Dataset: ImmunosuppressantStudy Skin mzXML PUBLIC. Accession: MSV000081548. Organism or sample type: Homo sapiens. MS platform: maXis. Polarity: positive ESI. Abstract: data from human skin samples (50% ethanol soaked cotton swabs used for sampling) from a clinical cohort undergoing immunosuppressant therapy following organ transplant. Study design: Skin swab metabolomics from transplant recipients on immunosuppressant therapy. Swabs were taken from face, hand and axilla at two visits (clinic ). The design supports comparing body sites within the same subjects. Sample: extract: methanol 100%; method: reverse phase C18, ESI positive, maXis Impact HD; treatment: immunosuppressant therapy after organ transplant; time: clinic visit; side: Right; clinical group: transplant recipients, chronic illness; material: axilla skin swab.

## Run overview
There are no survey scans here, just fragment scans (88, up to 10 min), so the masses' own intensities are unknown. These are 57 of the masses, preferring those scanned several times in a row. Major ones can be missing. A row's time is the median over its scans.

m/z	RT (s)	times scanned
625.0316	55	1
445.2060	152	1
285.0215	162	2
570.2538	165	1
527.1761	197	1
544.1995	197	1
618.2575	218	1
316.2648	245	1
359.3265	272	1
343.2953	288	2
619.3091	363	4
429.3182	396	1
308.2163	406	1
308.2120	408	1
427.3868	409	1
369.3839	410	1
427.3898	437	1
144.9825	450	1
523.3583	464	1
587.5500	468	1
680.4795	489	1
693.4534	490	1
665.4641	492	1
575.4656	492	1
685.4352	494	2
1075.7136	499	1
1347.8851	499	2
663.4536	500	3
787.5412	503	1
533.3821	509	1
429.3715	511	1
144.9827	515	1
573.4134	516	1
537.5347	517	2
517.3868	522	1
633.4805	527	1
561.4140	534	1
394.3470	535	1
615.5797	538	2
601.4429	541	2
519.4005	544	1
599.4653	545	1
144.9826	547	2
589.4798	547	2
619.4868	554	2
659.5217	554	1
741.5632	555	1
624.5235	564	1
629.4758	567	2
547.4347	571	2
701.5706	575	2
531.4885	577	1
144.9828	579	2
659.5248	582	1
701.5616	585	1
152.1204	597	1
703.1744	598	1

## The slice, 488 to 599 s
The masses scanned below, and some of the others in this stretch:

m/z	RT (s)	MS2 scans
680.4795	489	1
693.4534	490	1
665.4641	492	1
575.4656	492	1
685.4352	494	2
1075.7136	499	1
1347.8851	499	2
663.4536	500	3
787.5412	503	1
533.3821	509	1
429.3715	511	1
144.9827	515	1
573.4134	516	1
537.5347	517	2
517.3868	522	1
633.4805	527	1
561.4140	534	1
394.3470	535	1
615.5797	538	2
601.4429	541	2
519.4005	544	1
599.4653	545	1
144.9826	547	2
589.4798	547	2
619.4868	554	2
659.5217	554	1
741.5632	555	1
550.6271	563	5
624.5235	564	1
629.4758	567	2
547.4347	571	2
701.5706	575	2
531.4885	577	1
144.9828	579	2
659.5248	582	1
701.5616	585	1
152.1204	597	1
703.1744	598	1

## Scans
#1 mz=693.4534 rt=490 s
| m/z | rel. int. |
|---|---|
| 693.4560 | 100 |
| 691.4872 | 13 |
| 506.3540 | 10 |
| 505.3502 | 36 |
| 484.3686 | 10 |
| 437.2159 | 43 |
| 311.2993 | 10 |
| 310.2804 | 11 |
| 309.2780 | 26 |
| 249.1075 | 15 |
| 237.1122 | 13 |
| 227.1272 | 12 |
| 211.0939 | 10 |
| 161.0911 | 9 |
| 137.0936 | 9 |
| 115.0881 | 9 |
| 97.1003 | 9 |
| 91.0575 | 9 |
Tentative composition C37H66NaO10+.
Annotated peaks:
693.4560 = precursor
437.2159 = C21H34NaO8+
237.1122 = C13H17O4+
227.1272 = C12H19O4+
211.0939 = C9H16NaO4+
137.0936 = C7H14NaO+
97.1003 = C7H13+

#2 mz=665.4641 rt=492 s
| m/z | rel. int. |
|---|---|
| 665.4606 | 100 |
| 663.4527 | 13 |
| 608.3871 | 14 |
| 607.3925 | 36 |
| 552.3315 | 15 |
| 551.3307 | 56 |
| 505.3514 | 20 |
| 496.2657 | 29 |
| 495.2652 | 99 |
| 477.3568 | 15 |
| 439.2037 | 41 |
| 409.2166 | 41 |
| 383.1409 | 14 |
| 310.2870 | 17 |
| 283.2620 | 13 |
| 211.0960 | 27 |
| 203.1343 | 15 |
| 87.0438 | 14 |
Tentative composition C36H66NaO9+. A better scan would help confirm this.

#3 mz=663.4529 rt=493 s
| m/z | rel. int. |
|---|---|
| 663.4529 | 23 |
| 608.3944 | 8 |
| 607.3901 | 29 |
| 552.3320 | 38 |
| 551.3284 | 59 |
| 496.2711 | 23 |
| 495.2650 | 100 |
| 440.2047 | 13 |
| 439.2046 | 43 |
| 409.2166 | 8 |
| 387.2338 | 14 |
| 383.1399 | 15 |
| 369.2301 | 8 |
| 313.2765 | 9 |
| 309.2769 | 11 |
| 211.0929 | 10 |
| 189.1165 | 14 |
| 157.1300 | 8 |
[M+H]+ of C42H63O4P, probably Tris(2,4-di-tert-butylphenyl)phosphate, CC(C)(C)c1ccc(OP(=O)(Oc2ccc(C(C)(C)C)cc2C(C)(C)C)Oc2ccc(C(C)(C)C)cc2C(C)(C)C)c(C(C)(C)C)c1. Class: Organic phosphoric acids and derivatives.
Annotated peaks:
663.4529 = precursor
607.3901 = C38H56O4P+
551.3284 = C34H48O4P+
495.2650 = C30H40O4P+
439.2046 = C26H32O4P+
383.1399 = C22H24O4P+
Candidates for C42H63O4P [M+H]+, with the chance of each:
79% Tris(2,4-di-tert-butylphenyl)phosphate, CC(C)(C)c1ccc(OP(=O)(Oc2ccc(C(C)(C)C)cc2C(C)(C)C)Oc2ccc(C(C)(C)C)cc2C(C)(C)C)c(C(C)(C)C)c1
21% none of these

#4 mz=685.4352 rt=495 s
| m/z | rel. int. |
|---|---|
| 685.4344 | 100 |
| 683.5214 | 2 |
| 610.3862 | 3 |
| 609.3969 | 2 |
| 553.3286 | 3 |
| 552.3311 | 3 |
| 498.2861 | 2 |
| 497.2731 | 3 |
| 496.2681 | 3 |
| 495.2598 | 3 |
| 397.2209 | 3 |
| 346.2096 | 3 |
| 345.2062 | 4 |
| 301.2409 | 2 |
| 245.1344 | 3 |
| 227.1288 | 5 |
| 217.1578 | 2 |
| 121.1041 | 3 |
The ion is C42H63NaO4P+. Another ion of the same compound would help confirm this.

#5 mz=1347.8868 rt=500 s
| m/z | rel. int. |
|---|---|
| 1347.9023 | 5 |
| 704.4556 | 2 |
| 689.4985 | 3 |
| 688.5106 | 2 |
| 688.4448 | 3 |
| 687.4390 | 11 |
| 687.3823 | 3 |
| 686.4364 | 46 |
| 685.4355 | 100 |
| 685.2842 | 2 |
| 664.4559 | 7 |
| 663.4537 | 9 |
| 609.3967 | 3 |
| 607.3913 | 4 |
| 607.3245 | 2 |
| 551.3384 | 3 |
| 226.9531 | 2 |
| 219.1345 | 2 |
Comes out with scan 3, and together they fit one molecule, C42H63O4P, as [M+H]+ there and [2M+Na]+ here. The ion is then C84H126NaO8P2+.

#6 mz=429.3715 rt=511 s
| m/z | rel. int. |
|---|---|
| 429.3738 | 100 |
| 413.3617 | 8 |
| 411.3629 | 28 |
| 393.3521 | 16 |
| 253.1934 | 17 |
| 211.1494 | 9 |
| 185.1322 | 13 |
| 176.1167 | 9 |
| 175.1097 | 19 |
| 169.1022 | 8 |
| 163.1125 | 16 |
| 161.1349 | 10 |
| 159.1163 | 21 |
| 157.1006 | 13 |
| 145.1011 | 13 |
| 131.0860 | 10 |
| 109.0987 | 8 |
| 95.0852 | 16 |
The ion is C29H49O2+.

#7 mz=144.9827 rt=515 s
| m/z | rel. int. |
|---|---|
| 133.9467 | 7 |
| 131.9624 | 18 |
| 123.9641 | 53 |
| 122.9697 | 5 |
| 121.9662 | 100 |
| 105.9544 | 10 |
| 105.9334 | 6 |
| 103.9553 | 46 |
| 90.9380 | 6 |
Reads as inorganic or metal-containing ion.

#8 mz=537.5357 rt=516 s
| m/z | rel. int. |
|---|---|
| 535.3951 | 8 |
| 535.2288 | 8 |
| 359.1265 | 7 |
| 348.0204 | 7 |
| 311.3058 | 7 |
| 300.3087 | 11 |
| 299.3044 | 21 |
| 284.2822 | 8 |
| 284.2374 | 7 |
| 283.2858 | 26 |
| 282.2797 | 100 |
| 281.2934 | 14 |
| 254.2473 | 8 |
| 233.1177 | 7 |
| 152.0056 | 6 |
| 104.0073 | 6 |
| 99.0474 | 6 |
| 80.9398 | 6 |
Tentative composition C34H69N2O2+. A better scan would help confirm this.
Annotated peaks:
311.3058 = C19H39N2O+
299.3044 = C18H39N2O+
282.2797 = C18H36NO+
254.2473 = C16H32NO+
Candidates for C34H68N2O2 [M+H]+, with the chance of each:
25% N-[2-(hexadecanoylamino)ethyl]hexadecanamide, CCCCCCCCCCCCCCCC(=O)NCCNC(=O)CCCCCCCCCCCCCCC
3% 2-hexyl-N-[2-(2-hexyldecanoylamino)ethyl]decanamide, CCCCCCCCC(CCCCCC)C(=O)NCCNC(=O)C(CCCCCC)CCCCCCCC
72% none of these

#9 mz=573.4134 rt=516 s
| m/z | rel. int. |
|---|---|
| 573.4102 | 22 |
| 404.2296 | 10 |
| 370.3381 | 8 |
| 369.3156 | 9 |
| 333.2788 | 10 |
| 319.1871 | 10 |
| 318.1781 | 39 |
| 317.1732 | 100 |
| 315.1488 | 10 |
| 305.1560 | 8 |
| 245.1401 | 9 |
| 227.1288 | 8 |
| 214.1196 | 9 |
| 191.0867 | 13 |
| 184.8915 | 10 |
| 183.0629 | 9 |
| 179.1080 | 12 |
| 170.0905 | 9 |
Likely formula C33H58O6 ([M+Na]+, ion C33H58NaO6+). A better scan would help confirm this.
Annotated peaks:
573.4102 = precursor
369.3156 = C26H41O+
333.2788 = C22H37O2+
319.1871 = C17H28NaO4+
317.1732 = C17H26NaO4+
227.1288 = C12H19O4+
191.0867 = C15H11+
183.0629 = C7H12NaO4+

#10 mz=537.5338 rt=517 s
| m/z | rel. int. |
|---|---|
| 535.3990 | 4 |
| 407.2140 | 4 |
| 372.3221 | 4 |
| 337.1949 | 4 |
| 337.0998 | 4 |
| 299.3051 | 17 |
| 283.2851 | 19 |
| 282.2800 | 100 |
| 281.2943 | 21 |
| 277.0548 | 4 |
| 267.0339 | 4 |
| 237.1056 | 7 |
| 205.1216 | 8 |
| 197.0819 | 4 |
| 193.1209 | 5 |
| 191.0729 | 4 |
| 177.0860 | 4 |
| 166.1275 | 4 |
Tentative composition C34H69N2O2+. A better scan would help confirm this.
Annotated peaks:
299.3051 = C18H39N2O+
282.2800 = C18H36NO+
281.2943 = C18H37N2+
Candidates for C34H68N2O2 [M+H]+, with the chance of each:
25% N-[2-(hexadecanoylamino)ethyl]hexadecanamide, CCCCCCCCCCCCCCCC(=O)NCCNC(=O)CCCCCCCCCCCCCCC
3% 2-hexyl-N-[2-(2-hexyldecanoylamino)ethyl]decanamide, CCCCCCCCC(CCCCCC)C(=O)NCCNC(=O)C(CCCCCC)CCCCCCCC
72% none of these

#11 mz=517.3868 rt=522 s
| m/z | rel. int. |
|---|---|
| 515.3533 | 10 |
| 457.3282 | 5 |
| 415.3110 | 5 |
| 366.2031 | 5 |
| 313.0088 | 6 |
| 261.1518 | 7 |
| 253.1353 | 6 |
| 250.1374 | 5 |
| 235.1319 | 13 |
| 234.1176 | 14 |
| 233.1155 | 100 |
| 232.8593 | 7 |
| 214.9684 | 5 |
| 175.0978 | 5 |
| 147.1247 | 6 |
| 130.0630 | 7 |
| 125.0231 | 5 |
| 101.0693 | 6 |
Likely formula C30H54O5 ([M+Na]+, ion C30H54NaO5+). Another ion of the same compound would help confirm this.
Annotated peaks:
457.3282 = C27H46NaO4+
233.1155 = C12H18NaO3+
125.0231 = C6H5O3+

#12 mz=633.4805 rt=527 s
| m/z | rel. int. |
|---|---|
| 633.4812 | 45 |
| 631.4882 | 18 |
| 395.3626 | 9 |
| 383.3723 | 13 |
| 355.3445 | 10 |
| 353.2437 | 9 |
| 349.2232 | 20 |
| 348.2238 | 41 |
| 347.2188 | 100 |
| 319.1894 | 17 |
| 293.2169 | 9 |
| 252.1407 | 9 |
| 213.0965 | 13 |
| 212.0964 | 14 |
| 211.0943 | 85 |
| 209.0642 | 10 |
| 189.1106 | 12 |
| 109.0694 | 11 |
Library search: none. Formula: undetermined.

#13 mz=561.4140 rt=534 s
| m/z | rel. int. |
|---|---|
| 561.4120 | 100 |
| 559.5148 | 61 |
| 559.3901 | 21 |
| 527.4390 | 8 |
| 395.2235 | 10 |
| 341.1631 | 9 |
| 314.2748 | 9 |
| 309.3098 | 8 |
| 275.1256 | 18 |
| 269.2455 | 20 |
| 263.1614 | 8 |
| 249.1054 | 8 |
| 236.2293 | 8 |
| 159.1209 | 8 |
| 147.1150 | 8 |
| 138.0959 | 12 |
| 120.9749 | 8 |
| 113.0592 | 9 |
Tentative composition C34H57O6+.

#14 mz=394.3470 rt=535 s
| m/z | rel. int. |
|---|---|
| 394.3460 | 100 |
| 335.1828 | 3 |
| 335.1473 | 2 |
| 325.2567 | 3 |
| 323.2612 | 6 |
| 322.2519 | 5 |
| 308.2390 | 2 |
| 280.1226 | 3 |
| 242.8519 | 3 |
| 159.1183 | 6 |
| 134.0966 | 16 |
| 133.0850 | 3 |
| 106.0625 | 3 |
Tentatively DODPA, CC(C)(C)CC(C)(C)c1ccc(Nc2ccc(C(C)(C)CC(C)(C)C)cc2)cc1 (C28H43N, [M+H]+). Class: Benzene and substituted derivatives.
Annotated peaks:
394.3460 = precursor
323.2612 = C23H33N+•
322.2519 = C23H32N+
308.2390 = C22H30N+
134.0966 = C9H12N+
Candidates for C28H43N [M+H]+, with the chance of each:
61% DODPA, CC(C)(C)CC(C)(C)c1ccc(Nc2ccc(C(C)(C)CC(C)(C)C)cc2)cc1
4% CCC(C)CC(C)(C)c1ccc(Nc2ccc(C(C)(C)CC(C)(C)C)cc2)cc1
35% none of these

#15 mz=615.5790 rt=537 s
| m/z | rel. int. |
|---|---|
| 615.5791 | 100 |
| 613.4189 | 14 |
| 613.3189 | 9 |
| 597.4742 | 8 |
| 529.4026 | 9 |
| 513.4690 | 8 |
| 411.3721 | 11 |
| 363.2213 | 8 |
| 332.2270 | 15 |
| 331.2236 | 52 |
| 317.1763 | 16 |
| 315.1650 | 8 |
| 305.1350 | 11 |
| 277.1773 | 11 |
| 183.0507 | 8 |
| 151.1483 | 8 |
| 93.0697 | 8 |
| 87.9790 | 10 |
The ion is C38H76N2NaO2+. Another ion of the same compound would help confirm this.

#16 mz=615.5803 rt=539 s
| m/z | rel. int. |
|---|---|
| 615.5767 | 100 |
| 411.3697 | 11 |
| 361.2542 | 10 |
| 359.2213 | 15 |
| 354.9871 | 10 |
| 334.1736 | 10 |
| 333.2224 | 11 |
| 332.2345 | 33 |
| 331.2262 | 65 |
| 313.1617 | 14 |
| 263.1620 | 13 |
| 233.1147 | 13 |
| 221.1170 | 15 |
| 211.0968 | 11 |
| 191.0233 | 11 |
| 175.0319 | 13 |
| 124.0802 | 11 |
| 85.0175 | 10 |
Tentative composition C38H76N2NaO2+. Another ion of the same compound would help confirm this.

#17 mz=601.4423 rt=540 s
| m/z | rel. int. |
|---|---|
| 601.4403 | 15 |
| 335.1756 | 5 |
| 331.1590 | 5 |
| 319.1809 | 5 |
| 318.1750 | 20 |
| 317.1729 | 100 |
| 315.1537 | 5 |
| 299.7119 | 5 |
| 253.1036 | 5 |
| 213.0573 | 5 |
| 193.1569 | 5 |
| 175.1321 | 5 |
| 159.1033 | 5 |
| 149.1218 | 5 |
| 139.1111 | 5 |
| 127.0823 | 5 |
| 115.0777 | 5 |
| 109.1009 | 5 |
Tentative composition C37H61O6+. A better scan would help confirm this.
Annotated peaks:
601.4403 = precursor
317.1729 = C19H25O4+
175.1321 = C9H19O3+
139.1111 = C9H15O+
109.1009 = C8H13+

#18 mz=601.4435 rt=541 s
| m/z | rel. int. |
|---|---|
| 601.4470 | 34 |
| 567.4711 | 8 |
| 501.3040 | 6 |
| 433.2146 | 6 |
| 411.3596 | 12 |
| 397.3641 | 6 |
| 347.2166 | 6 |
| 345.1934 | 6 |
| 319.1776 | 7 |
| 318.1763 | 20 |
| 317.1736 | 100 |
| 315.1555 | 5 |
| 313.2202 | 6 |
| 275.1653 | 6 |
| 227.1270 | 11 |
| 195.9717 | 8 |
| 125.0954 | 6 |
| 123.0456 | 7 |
Tentative composition C37H61O6+. A better scan would help confirm this.
Annotated peaks:
601.4470 = precursor
411.3596 = C29H47O+
317.1736 = C19H25O4+
275.1653 = C17H23O3+
227.1270 = C12H19O4+
125.0954 = C8H13O+

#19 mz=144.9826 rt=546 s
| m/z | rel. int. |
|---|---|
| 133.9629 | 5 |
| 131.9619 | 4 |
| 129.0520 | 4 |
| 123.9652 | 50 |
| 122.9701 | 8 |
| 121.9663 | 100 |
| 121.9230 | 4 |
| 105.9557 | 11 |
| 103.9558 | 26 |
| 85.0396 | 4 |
Reads as inorganic or metal-containing ion.

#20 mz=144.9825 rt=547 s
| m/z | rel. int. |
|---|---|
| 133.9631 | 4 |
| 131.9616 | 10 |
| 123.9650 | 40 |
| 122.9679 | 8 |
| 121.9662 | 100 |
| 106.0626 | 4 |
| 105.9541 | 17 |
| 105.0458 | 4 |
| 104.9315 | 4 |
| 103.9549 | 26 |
Reads as inorganic or metal-containing ion.

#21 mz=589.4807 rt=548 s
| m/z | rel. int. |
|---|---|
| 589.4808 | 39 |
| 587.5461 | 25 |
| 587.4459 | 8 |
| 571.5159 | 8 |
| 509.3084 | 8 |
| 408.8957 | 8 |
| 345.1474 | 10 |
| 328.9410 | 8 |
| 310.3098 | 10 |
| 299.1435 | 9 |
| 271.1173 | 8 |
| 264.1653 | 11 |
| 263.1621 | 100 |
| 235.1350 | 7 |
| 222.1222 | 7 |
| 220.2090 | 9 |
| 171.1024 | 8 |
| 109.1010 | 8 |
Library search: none. Formula: undetermined. Fragments with one fitting formula: 171.1024 C9H15O3+, 109.1010 C8H13+.

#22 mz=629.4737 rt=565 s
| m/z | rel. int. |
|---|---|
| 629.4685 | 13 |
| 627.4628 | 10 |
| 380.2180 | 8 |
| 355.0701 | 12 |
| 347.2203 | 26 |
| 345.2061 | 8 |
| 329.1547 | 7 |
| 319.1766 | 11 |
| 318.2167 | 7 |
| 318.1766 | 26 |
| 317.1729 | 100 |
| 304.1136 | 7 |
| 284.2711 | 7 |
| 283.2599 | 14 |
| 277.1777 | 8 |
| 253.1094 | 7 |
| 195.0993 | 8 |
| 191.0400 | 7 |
Tentative composition C37H66NaO6+. Another ion of the same compound would help confirm this.
Annotated peaks:
277.1777 = C15H26NaO3+
195.0993 = C9H16NaO3+

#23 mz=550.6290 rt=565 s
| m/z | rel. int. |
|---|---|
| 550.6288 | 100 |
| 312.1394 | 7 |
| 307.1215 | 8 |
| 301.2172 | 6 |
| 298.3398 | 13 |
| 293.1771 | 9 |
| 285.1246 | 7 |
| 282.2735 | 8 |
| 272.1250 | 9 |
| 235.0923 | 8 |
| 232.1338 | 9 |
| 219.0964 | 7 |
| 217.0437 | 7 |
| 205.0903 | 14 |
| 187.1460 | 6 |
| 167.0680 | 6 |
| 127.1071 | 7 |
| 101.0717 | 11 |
Tentative composition C38H80N+.

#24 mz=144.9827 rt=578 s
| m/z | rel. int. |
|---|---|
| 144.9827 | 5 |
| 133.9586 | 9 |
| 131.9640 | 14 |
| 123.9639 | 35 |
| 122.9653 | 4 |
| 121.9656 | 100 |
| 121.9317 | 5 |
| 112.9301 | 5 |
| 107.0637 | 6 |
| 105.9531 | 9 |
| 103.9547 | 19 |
Reads as inorganic or metal-containing ion.

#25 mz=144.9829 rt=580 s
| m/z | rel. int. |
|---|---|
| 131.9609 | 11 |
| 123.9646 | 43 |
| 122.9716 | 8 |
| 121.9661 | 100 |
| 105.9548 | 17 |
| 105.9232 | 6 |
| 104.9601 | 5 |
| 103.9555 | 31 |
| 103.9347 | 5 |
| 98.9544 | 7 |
Reads as inorganic or metal-containing ion.

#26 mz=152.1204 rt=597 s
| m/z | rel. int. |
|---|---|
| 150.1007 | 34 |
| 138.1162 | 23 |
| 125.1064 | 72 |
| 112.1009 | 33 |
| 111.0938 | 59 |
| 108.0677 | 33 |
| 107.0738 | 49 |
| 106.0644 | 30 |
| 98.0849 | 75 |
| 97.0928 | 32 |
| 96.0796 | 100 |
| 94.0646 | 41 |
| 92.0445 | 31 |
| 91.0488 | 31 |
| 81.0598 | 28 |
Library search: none. Formula: undetermined.

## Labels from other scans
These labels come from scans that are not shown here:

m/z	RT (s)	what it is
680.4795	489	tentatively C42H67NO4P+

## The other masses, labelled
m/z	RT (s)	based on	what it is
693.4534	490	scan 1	tentatively C37H66NaO10+
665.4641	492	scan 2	tentatively C36H66NaO9+
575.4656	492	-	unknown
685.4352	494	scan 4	probably C42H63NaO4P+
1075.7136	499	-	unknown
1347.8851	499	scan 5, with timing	probably [2M+Na]+ of the molecule that gives 663.4536 (likely Tris(2,4-di-tert-butylphenyl)phosphate), usually a lab contaminant
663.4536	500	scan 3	likely Tris(2,4-di-tert-butylphenyl)phosphate, C42H63O4P [M+H]+, usually a lab contaminant
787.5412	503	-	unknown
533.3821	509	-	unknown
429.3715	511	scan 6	probably C29H49O2+
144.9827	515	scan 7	probably an inorganic or metal-containing ion
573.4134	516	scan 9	probably C33H58O6 [M+Na]+
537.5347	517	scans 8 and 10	tentatively C34H69N2O2+
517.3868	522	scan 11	probably C30H54O5 [M+Na]+
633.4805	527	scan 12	unknown
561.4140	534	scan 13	tentatively C34H57O6+
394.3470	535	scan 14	tentatively DODPA, C28H43N [M+H]+, usually a lab contaminant
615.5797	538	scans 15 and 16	probably C38H76N2NaO2+
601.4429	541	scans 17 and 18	tentatively C37H61O6+
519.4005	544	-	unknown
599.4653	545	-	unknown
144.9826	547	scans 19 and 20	probably an inorganic or metal-containing ion
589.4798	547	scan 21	unknown
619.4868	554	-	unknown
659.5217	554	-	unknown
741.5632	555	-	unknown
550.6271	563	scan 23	tentatively C38H80N+
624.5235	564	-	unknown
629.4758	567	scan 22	tentatively C37H66NaO6+
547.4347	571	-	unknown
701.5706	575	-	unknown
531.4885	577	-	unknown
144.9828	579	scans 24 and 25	probably an inorganic or metal-containing ion
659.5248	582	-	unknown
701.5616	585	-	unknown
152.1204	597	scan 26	unknown
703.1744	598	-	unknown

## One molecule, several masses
- At 500 s, 2 masses probably come from one molecule, likely Tris(2,4-di-tert-butylphenyl)phosphate (C42H63O4P), usually a lab contaminant: 663.4536 [M+H]+ and 1347.8851 [2M+Na]+.